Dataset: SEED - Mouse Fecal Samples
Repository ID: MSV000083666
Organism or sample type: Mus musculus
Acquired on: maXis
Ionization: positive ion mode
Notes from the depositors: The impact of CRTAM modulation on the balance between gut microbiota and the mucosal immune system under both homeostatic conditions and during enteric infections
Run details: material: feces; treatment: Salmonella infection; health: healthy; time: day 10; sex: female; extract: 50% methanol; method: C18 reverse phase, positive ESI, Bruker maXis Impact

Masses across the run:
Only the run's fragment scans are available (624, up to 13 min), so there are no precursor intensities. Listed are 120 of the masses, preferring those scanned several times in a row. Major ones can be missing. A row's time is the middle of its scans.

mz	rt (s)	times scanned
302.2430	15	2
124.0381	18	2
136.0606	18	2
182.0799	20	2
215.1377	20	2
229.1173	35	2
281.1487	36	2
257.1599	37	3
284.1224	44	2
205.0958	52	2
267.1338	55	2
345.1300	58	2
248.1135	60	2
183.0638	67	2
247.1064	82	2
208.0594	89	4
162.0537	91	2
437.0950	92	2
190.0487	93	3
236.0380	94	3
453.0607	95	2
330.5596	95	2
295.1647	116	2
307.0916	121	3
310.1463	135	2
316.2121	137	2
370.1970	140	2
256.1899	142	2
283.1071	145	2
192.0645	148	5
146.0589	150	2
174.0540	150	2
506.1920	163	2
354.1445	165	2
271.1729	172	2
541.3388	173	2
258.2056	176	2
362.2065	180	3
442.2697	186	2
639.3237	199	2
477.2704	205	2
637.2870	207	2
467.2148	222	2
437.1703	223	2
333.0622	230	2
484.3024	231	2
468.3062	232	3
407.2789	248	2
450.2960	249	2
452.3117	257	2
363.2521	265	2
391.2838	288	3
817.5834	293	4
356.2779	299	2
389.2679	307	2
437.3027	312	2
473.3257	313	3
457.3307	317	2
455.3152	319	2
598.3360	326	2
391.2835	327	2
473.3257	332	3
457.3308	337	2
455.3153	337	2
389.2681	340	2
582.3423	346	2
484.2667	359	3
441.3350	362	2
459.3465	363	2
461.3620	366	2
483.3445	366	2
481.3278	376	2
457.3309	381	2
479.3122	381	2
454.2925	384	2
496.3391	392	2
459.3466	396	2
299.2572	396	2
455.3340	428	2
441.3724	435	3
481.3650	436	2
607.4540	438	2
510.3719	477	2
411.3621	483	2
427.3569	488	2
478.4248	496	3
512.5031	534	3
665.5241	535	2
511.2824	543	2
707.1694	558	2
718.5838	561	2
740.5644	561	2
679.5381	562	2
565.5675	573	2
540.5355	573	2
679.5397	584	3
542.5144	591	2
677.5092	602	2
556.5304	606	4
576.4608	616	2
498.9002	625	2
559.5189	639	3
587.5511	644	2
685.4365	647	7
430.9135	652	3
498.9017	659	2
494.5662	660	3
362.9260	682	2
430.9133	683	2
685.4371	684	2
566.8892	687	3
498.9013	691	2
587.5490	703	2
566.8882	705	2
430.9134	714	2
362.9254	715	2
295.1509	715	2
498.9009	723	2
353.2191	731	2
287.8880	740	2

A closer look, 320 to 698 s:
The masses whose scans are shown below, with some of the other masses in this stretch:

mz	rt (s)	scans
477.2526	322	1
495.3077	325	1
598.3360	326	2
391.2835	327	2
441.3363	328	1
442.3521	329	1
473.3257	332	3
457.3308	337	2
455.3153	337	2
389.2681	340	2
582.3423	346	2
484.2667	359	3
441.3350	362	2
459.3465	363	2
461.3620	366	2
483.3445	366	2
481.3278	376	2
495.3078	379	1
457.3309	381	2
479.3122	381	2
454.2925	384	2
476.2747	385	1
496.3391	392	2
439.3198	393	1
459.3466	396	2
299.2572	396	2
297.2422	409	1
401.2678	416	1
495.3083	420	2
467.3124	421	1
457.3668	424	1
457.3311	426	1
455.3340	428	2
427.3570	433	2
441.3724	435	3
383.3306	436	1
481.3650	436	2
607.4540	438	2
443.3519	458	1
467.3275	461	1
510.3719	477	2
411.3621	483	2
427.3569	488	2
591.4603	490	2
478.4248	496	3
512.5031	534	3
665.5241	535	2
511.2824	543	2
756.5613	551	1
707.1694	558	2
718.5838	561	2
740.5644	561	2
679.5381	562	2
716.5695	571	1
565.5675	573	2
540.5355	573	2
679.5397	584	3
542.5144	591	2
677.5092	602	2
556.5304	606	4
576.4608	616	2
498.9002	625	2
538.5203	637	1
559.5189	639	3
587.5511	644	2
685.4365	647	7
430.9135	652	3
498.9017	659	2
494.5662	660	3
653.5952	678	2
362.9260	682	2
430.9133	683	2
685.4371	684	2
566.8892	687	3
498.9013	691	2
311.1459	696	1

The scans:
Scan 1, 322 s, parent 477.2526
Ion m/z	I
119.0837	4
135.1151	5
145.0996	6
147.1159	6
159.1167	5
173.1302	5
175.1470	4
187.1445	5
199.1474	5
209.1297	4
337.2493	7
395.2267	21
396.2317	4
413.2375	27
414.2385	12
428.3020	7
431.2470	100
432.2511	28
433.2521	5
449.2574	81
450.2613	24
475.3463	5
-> Fragments with one fitting formula: 147.1159 C11H15+, 145.0996 C11H13+, 135.1151 C10H15+.

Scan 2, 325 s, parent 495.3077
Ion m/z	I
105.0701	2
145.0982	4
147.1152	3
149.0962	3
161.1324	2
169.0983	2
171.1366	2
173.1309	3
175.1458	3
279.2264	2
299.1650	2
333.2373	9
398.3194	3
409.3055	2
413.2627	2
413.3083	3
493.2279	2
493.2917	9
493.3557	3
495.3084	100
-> Neutral losses: C3H2O3 to 409.3055. Fragments with one fitting formula: 173.1309 C13H17+, 147.1152 C11H15+.

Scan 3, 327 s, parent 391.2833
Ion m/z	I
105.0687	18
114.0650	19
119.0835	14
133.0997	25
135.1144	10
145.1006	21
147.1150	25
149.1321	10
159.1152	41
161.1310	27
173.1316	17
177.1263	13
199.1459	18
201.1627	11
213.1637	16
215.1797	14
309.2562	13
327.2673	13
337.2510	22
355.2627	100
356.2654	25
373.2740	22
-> The ion is C24H39O4+. Confidence 1.00. Likely class: Steroids and steroid derivatives.
Peak formulas, by exact mass:
  337.2510 = C24H33O+ loss of 3 H2O
  327.2673 = C23H35O+ loss of CH2O2 + H2O
  309.2562 = C23H33+
  201.1627 = C15H21+
  199.1459 = C15H19+
  177.1263 = C12H17O+
  173.1316 = C13H17+
  161.1310 = C12H17+
  159.1152 = C12H15+
  149.1321 = C11H17+
  147.1150 = C11H15+
  145.1006 = C11H13+
  133.0997 = C10H13+
  119.0835 = C9H11+
  105.0687 = C8H9+

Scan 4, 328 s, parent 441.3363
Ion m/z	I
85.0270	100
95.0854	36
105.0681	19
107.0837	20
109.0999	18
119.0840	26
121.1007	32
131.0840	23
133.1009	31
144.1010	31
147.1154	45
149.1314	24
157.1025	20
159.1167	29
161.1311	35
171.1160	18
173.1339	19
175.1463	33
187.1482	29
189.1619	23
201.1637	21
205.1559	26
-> Ion formula probably C29H45O3+. Confidence 0.88.
Peak formulas, by exact mass:
  205.1559 = C14H21O+
  189.1619 = C14H21+
  175.1463 = C13H19+
  171.1160 = C13H15+
  161.1311 = C12H17+
  149.1314 = C11H17+
  147.1154 = C11H15+
  133.1009 = C10H13+
  131.0840 = C10H11+
  121.1007 = C9H13+
  119.0840 = C9H11+
  109.0999 = C8H13+
  107.0837 = C8H11+
  105.0681 = C8H9+
  95.0854 = C7H11+
  85.0270 = C4H5O2+

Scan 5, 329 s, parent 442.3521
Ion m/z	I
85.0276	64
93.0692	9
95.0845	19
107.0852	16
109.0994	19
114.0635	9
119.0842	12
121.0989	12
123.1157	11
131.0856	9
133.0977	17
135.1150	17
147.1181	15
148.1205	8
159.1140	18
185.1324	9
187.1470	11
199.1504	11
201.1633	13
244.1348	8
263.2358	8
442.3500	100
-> The ion is C25H48NO5+. Confidence 0.97. Likely class: Fatty Acyls. This scan alone may not settle the call.
Peak formulas, by exact mass:
  442.3500 = C25H48NO5+ precursor
  263.2358 = C18H31O+
  201.1633 = C15H21+
  187.1470 = C14H19+
  135.1150 = C10H15+
  123.1157 = C9H15+
  119.0842 = C9H11+
  109.0994 = C8H13+
  107.0852 = C8H11+
  95.0845 = C7H11+
  93.0692 = C7H9+
  85.0276 = C4H5O2+

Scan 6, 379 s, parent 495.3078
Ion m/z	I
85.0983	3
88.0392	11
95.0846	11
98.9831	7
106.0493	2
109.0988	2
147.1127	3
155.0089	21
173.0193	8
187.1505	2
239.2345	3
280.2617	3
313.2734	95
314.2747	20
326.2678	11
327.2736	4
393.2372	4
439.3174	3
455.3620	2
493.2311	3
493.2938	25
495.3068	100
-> The ion is C29H44NaO5+. Another ion of the same compound would help confirm this.

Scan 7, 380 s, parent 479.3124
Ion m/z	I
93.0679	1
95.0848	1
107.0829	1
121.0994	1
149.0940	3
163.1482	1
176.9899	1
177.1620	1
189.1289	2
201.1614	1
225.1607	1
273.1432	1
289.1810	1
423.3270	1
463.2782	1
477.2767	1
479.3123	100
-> Ion C29H44NaO4+, likely [M+Na]+ of C29H44O4; structure open. Another ion of the same compound would help confirm this. Confidence 0.71.
Peak formulas, by exact mass:
  479.3123 = C29H44NaO4+ precursor
  463.2782 = C28H40NaO4+ loss of CH4
  273.1432 = C15H22NaO3+
  201.1614 = C15H21+
  177.1620 = C13H21+
  149.0940 = C10H13O+
  121.0994 = C9H13+
  95.0848 = C7H11+

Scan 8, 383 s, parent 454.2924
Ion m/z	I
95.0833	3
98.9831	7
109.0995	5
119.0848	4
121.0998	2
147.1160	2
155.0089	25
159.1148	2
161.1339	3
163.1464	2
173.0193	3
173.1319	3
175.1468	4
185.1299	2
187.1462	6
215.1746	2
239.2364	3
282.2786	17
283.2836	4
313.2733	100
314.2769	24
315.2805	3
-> LPE 16:0, C21H44NO7P, [M+H]+; lysophosphatidylethanolamine by its class-specific fragments. Branching and the place of the chain on the backbone are not determined.
Peak formulas, by exact mass:
  187.1462 = C14H19+
  175.1468 = C13H19+
  155.0089 = C3H8O5P+
  109.0995 = C8H13+
  98.9831 = H4O4P+

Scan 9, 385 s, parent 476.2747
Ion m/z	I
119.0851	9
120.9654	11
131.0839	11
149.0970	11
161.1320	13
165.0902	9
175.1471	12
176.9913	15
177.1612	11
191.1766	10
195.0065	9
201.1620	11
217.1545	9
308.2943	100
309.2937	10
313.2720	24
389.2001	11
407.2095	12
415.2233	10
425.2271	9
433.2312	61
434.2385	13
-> Appears at about the same time as scan 8, and together they fit one molecule, C21H44NO7P, as [M+H]+ there and [M+Na]+ here. That would make the ion C21H44NNaO7P+.
Peak formulas, by exact mass:
  433.2312 = C19H39NaO7P+ loss of C2H5N
  313.2720 = C19H37O3+
  201.1620 = C15H21+
  177.1612 = C13H21+
  176.9913 = C3H7NaO5P+
  175.1471 = C13H19+
  165.0902 = C10H13O2+
  161.1320 = C12H17+
  131.0839 = C10H11+
  119.0851 = C9H11+

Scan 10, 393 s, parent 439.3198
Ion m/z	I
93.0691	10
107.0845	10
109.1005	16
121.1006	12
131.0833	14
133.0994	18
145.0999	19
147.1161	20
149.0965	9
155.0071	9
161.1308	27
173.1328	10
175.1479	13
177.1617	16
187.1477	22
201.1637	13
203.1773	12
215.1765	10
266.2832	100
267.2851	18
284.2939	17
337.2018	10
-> Fragments with one fitting formula: 161.1308 C12H17+, 147.1161 C11H15+, 145.0999 C11H13+, 133.0994 C10H13+, 121.1006 C9H13+, 109.1005 C8H13+, 107.0845 C8H11+, 93.0691 C7H9+.

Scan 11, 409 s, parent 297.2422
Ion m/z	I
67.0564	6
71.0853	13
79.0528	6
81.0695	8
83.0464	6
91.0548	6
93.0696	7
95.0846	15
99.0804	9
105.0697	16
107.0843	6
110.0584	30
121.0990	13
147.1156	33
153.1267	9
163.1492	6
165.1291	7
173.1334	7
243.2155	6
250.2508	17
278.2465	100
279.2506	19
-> Ion formula probably C18H33O3+. Much of the strong signal is not assigned to this ion.

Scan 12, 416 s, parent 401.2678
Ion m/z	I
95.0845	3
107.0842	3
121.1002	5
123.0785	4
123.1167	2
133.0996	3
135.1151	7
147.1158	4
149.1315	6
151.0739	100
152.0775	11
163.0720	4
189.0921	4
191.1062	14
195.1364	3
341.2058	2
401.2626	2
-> Candidate ion formulas, none certain: C23H38NaO4+ 0.11. Fragments with one fitting formula: 149.1315 C11H17+, 135.1151 C10H15+, 121.1002 C9H13+.

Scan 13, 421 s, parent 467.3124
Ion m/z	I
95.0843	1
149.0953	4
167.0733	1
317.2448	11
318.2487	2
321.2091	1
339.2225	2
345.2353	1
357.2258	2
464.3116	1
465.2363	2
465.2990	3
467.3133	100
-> Fragments with one fitting formula: 149.0953 C10H13O+, 95.0843 C7H11+.

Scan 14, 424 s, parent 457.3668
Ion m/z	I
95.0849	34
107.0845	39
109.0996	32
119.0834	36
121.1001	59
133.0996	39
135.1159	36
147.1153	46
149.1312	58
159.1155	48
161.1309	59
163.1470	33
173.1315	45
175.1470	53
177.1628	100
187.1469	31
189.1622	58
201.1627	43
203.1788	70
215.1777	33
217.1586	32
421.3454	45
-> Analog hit: Soyaspongenol C | CC1(C)C=CC2(C)CCC3(C)C(=CCC4C5(C)CCC(O)C(C)(CO)C5CCC43C)C2C1 | [M+H]+ | delta +15.9949 | +O. Likely C30H48O3, observed as [M+H]+. The scaffold is a hypothesis.
Peak formulas, by exact mass:
  215.1777 = C16H23+
  203.1788 = C15H23+
  201.1627 = C15H21+
  189.1622 = C14H21+
  187.1469 = C14H19+
  177.1628 = C13H21+
  175.1470 = C13H19+
  173.1315 = C13H17+
  163.1470 = C12H19+
  161.1309 = C12H17+
  159.1155 = C12H15+
  149.1312 = C11H17+
  147.1153 = C11H15+
  135.1159 = C10H15+
  133.0996 = C10H13+
  121.1001 = C9H13+
  119.0834 = C9H11+
  109.0996 = C8H13+
  107.0845 = C8H11+
  95.0849 = C7H11+

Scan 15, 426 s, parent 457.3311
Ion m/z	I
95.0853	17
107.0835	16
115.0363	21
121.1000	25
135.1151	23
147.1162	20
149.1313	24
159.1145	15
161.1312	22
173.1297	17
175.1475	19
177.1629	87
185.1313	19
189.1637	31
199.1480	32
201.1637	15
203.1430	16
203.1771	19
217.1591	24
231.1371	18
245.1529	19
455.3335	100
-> Ion C29H45O4+, likely [M+H]+ of C29H44O4; structure open. Confidence 0.79.
Peak formulas, by exact mass:
  245.1529 = C16H21O2+
  231.1371 = C15H19O2+
  203.1771 = C15H23+
  185.1313 = C14H17+
  177.1629 = C13H21+
  175.1475 = C13H19+
  161.1312 = C12H17+
  159.1145 = C12H15+
  149.1313 = C11H17+
  147.1162 = C11H15+
  135.1151 = C10H15+
  121.1000 = C9H13+
  95.0853 = C7H11+

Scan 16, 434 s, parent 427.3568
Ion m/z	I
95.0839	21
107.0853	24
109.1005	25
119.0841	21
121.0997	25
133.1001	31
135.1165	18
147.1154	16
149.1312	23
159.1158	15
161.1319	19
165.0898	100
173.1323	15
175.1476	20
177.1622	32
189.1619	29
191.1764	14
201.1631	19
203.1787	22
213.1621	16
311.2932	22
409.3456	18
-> The ion is C29H47O2+. Confidence 0.99.
Peak formulas, by exact mass:
  409.3456 = C29H45O+ loss of H2O
  311.2932 = C20H39O2+
  213.1621 = C16H21+
  203.1787 = C15H23+
  201.1631 = C15H21+
  189.1619 = C14H21+
  177.1622 = C13H21+
  175.1476 = C13H19+
  165.0898 = C10H13O2+
  161.1319 = C12H17+
  159.1158 = C12H15+
  149.1312 = C11H17+
  147.1154 = C11H15+
  135.1165 = C10H15+
  133.1001 = C10H13+
  121.0997 = C9H13+
  119.0841 = C9H11+
  109.1005 = C8H13+
  107.0853 = C8H11+
  95.0839 = C7H11+
Chance of each structure for C29H46O2 [M+H]+:
  CC1(C)CCC23CCC4(C)C(CCC5C6(C)CCC(=O)C(C)(C)C6CCC54C)C2C1O3 6%
  CC1C(O)CCC2(C)C1CCC1(C)C2CC=C2C3CC(C)(C)CCC3(C=O)CCC21C 4%
  C=C(C)C1CCC2(C=O)CCC3(C)C(CCC4C5(C)CCC(O)C(C)C5CCC43C)C12 4%
  not listed 86%

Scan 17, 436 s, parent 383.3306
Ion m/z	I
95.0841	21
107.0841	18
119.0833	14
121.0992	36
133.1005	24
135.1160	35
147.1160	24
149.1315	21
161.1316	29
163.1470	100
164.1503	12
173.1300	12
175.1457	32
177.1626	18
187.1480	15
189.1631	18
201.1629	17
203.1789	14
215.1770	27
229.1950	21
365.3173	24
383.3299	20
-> The ion is C27H43O+. Confidence 1.00. Likely class: Steroids and steroid derivatives.
Peak formulas, by exact mass:
  383.3299 = C27H43O+ precursor
  365.3173 = C27H41+ loss of H2O
  215.1770 = C16H23+
  203.1789 = C15H23+
  201.1629 = C15H21+
  189.1631 = C14H21+
  177.1626 = C13H21+
  175.1457 = C13H19+
  173.1300 = C13H17+
  163.1470 = C12H19+
  161.1316 = C12H17+
  149.1315 = C11H17+
  147.1160 = C11H15+
  135.1160 = C10H15+
  133.1005 = C10H13+
  121.0992 = C9H13+
  107.0841 = C8H11+
  95.0841 = C7H11+

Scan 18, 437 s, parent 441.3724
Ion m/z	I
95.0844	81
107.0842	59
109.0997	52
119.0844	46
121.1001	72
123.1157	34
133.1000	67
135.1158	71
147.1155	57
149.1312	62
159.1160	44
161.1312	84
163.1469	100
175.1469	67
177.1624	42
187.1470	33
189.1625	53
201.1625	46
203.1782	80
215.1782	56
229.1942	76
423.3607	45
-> [M+H]+, C30H48O2, C12CCC3(C)C(CC=C4C5CC(C)(C)C=CC5(C)CCC43C)C1(C)CCC(O)C2(C)CO, Soyaspongenol C [level 2]. (Lipids and lipid-like molecules > Prenol lipids).
Peak formulas, by exact mass:
  423.3607 = C30H47O+ loss of H2O
  229.1942 = C17H25+
  215.1782 = C16H23+
  203.1782 = C15H23+
  201.1625 = C15H21+
  189.1625 = C14H21+
  187.1470 = C14H19+
  177.1624 = C13H21+
  175.1469 = C13H19+
  163.1469 = C12H19+
  161.1312 = C12H17+
  159.1160 = C12H15+
  149.1312 = C11H17+
  147.1155 = C11H15+
  135.1158 = C10H15+
  133.1000 = C10H13+
  123.1157 = C9H15+
  121.1001 = C9H13+
  119.0844 = C9H11+
  109.0997 = C8H13+
  107.0842 = C8H11+
  95.0844 = C7H11+

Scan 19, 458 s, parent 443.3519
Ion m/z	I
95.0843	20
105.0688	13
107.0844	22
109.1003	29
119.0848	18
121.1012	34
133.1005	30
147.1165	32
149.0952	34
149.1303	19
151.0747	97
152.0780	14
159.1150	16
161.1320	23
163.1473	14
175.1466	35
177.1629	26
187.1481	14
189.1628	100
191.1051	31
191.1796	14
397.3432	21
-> The ion is C29H47O3+. Confidence 0.99.
Peak formulas, by exact mass:
  397.3432 = C28H45O+ loss of CH2O2
  191.1051 = C12H15O2+
  189.1628 = C14H21+
  177.1629 = C13H21+
  175.1466 = C13H19+
  163.1473 = C12H19+
  161.1320 = C12H17+
  159.1150 = C12H15+
  151.0747 = C9H11O2+
  149.1303 = C11H17+
  149.0952 = C10H13O+
  147.1165 = C11H15+
  133.1005 = C10H13+
  121.1012 = C9H13+
  119.0848 = C9H11+
  109.1003 = C8H13+
  107.0844 = C8H11+
  105.0688 = C8H9+
  95.0843 = C7H11+

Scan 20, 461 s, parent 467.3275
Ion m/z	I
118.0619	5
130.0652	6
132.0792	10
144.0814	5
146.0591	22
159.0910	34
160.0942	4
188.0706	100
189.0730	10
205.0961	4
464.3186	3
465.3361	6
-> FA 18:2 amide of tryptophan, C29H42N2O3, [M+H]+ (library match). Belongs to N-acyl amide.
Peak formulas, by exact mass:
  205.0961 = C11H13N2O2+
  159.0910 = C10H11N2+
  146.0591 = C9H8NO+
  132.0792 = C9H10N+

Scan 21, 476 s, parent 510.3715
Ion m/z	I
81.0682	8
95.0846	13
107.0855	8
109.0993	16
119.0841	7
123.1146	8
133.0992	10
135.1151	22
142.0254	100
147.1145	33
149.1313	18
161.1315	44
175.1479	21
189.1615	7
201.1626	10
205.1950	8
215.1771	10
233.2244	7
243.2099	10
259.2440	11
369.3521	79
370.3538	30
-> [M+H]+ of C29H52NO4P; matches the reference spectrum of CC(C)CCCC(C)C1CCC2C3CC=C4CC(OP(=O)(O)OCCN)CCC4(C)C3CCC12C.
Peak formulas, by exact mass:
  243.2099 = C18H27+
  233.2244 = C17H29+
  215.1771 = C16H23+
  201.1626 = C15H21+
  189.1615 = C14H21+
  161.1315 = C12H17+
  149.1313 = C11H17+
  142.0254 = C2H9NO4P+
  135.1151 = C10H15+
  133.0992 = C10H13+
  119.0841 = C9H11+
  109.0993 = C8H13+
  107.0855 = C8H11+
  95.0846 = C7H11+
  81.0682 = C6H9+

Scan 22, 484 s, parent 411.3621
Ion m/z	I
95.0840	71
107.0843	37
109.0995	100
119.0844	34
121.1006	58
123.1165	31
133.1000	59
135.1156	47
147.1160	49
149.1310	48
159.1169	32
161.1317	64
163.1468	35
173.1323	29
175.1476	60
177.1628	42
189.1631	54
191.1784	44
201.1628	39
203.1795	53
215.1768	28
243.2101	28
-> The ion is C29H47O+. Confidence 0.99.
Peak formulas, by exact mass:
  243.2101 = C18H27+
  215.1768 = C16H23+
  201.1628 = C15H21+
  191.1784 = C14H23+
  189.1631 = C14H21+
  177.1628 = C13H21+
  175.1476 = C13H19+
  163.1468 = C12H19+
  161.1317 = C12H17+
  149.1310 = C11H17+
  147.1160 = C11H15+
  135.1156 = C10H15+
  133.1000 = C10H13+
  123.1165 = C9H15+
  121.1006 = C9H13+
  119.0844 = C9H11+
  109.0995 = C8H13+
  107.0843 = C8H11+
  95.0840 = C7H11+
Chance of each structure:
  CC(C)=CCCC(C)(O)C1CCC2C1C(O)CC1C2(C)CCC2C(C)(C)C(O)CCC21C as [M+H-2H2O]+ 10%
  CC1(C)CCC2CCC3(C)C(=CCC4C5(C)CCC(=O)C(C)(C)C5CCC43C)C2C1 as [M+H]+ 5%
  not listed 85%

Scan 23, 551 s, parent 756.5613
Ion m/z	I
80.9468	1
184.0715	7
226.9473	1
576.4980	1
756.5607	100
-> Tentatively the lipid SM 36:5;O3 (C41H75N2O7P, [M+NH4]+). Confidence 0.64.
Peak formulas, by exact mass:
  756.5607 = C41H79N3O7P+ precursor
  184.0715 = C5H15NO4P+

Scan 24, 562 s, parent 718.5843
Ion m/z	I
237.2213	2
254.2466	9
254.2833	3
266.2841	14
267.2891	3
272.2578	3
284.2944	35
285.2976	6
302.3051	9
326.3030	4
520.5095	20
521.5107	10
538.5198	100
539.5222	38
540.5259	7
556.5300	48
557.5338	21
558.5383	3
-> The ion is C40H80NO9+. This scan alone may not settle the call.

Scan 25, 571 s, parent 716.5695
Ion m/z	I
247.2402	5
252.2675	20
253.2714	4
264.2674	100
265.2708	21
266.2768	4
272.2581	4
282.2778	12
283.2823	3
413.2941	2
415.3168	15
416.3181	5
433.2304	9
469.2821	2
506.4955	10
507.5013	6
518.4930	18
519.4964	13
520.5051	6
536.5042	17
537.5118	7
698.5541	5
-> Tentatively the lipid HexCer 34:1;O3 (C40H77NO9, [M+H]+). This scan alone may not settle the call. Confidence 0.66.
Peak formulas, by exact mass:
  698.5541 = C40H76NO8+ loss of H2O
  520.5051 = C34H66NO2+
  282.2778 = C18H36NO+
  264.2674 = C18H34N+
  252.2675 = C17H34N+
  247.2402 = C18H31+

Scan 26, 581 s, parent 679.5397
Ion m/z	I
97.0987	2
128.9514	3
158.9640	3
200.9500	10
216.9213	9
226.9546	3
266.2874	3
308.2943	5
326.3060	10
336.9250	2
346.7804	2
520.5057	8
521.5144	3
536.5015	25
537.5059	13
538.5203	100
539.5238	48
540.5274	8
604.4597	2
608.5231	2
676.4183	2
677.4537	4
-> Lipid PE-Cer 34:0;O3 (C36H75N2O7P, [M+H]+); chains and positions are not fixed. Confidence 0.95.
Peak formulas, by exact mass:
  536.5015 = C34H66NO3+
  520.5057 = C34H66NO2+

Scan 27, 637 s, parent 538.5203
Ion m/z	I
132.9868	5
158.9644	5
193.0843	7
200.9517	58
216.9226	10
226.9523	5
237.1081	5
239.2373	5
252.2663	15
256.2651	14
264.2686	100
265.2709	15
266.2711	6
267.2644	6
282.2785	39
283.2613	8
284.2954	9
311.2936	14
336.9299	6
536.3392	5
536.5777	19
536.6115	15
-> ceramide; Cer 18:1;O2/16:0; C34H67NO3; [M+H]+.
Peak formulas, by exact mass:
  311.2936 = C20H39O2+
  283.2613 = C18H35O2+
  282.2785 = C18H36NO+
  267.2644 = C18H35O+
  252.2663 = C17H34N+

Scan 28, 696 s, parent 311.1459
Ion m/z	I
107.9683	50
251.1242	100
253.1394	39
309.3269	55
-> The ion is C14H24NaO6+. Confidence 0.90.
Peak formulas, by exact mass:
  253.1394 = C12H22NaO4+ loss of C2H2O2
  251.1242 = C12H20NaO4+ loss of C2H4O2

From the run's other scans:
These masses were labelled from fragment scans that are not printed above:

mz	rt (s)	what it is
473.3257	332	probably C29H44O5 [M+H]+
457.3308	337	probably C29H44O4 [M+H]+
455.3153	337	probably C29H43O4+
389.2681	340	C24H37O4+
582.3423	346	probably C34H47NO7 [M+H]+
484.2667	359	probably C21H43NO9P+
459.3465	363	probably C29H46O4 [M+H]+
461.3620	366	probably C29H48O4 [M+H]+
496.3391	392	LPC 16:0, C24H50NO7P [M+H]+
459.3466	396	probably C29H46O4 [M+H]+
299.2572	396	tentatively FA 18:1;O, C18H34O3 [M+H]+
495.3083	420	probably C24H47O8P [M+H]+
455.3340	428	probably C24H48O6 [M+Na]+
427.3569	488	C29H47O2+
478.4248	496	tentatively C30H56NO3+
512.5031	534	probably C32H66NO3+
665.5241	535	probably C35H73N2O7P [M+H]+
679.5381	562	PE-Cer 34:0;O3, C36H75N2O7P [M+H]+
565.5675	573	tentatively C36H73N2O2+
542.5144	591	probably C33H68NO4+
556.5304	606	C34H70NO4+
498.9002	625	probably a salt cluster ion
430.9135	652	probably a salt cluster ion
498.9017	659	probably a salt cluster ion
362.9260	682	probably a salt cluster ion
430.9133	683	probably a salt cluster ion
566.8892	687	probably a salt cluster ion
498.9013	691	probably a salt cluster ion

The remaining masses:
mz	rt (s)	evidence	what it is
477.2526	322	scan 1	unassigned
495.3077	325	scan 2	unassigned
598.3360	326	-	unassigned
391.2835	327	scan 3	C24H39O4+
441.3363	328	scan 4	tentatively C29H45O3+
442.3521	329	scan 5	probably C25H48NO5+
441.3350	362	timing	probably [M+H-H2O]+ of the molecule that gives 459.3465 (C29H46O4)
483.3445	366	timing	probably [M+Na]+ of the molecule that gives 461.3620 (C29H48O4)
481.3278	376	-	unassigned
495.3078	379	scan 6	probably C29H44NaO5+
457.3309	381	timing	probably [M+H]+ of the molecule that gives 479.3122 (C29H44O4)
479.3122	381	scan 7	probably C29H44O4 [M+Na]+
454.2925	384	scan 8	LPE 16:0, C21H44NO7P [M+H]+
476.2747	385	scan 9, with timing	probably [M+Na]+ of the molecule that gives 454.2925 (LPE 16:0)
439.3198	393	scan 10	unassigned
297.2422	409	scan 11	tentatively C18H33O3+ (the spectrum may be mixed)
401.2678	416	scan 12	unassigned
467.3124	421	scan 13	unassigned
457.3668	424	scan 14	probably C30H48O3 [M+H]+
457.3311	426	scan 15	probably C29H44O4 [M+H]+
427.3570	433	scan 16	C29H47O2+
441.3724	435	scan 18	putatively Soyaspongenol C, C30H48O2 [M+H]+
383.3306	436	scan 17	C27H43O+
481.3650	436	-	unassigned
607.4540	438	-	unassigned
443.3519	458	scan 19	C29H47O3+
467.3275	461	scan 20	putatively FA 18:2 amide of tryptophan, C29H42N2O3 [M+H]+
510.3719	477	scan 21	putatively CC(C)CCCC(C)C1CCC2C3CC=C4CC(OP(=O)(O)OCCN)CCC4(C)C3CCC12C, C29H52NO4P [M+H]+
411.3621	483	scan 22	C29H47O+
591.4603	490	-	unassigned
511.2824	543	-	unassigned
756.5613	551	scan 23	tentatively SM 36:5;O3, C41H75N2O7P [M+NH4]+
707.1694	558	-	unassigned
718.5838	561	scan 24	probably C40H80NO9+
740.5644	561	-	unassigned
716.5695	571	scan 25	tentatively HexCer 34:1;O3, C40H77NO9 [M+H]+
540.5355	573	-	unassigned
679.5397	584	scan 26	PE-Cer 34:0;O3, C36H75N2O7P [M+H]+
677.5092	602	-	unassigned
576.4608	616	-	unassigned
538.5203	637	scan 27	Cer 18:1;O2/16:0, C34H67NO3 [M+H]+
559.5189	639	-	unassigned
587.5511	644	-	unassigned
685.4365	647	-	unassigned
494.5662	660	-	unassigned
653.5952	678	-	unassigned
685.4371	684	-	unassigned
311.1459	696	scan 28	C14H24NaO6+

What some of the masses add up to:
- At 363 s, 2 masses probably come from one molecule, C29H46O4: 459.3465 [M+H]+ and 441.3350 [M+H-H2O]+.
- At 366 s, 2 masses probably come from one molecule, C29H48O4: 461.3620 [M+H]+ and 483.3445 [M+Na]+.
- At 381 s, 2 masses probably come from one molecule, C29H44O4: 479.3122 [M+Na]+ and 457.3309 [M+H]+.
- At 384 s, 2 masses probably come from one molecule, LPE 16:0 (C21H44NO7P): 454.2925 [M+H]+ and 476.2747 [M+Na]+.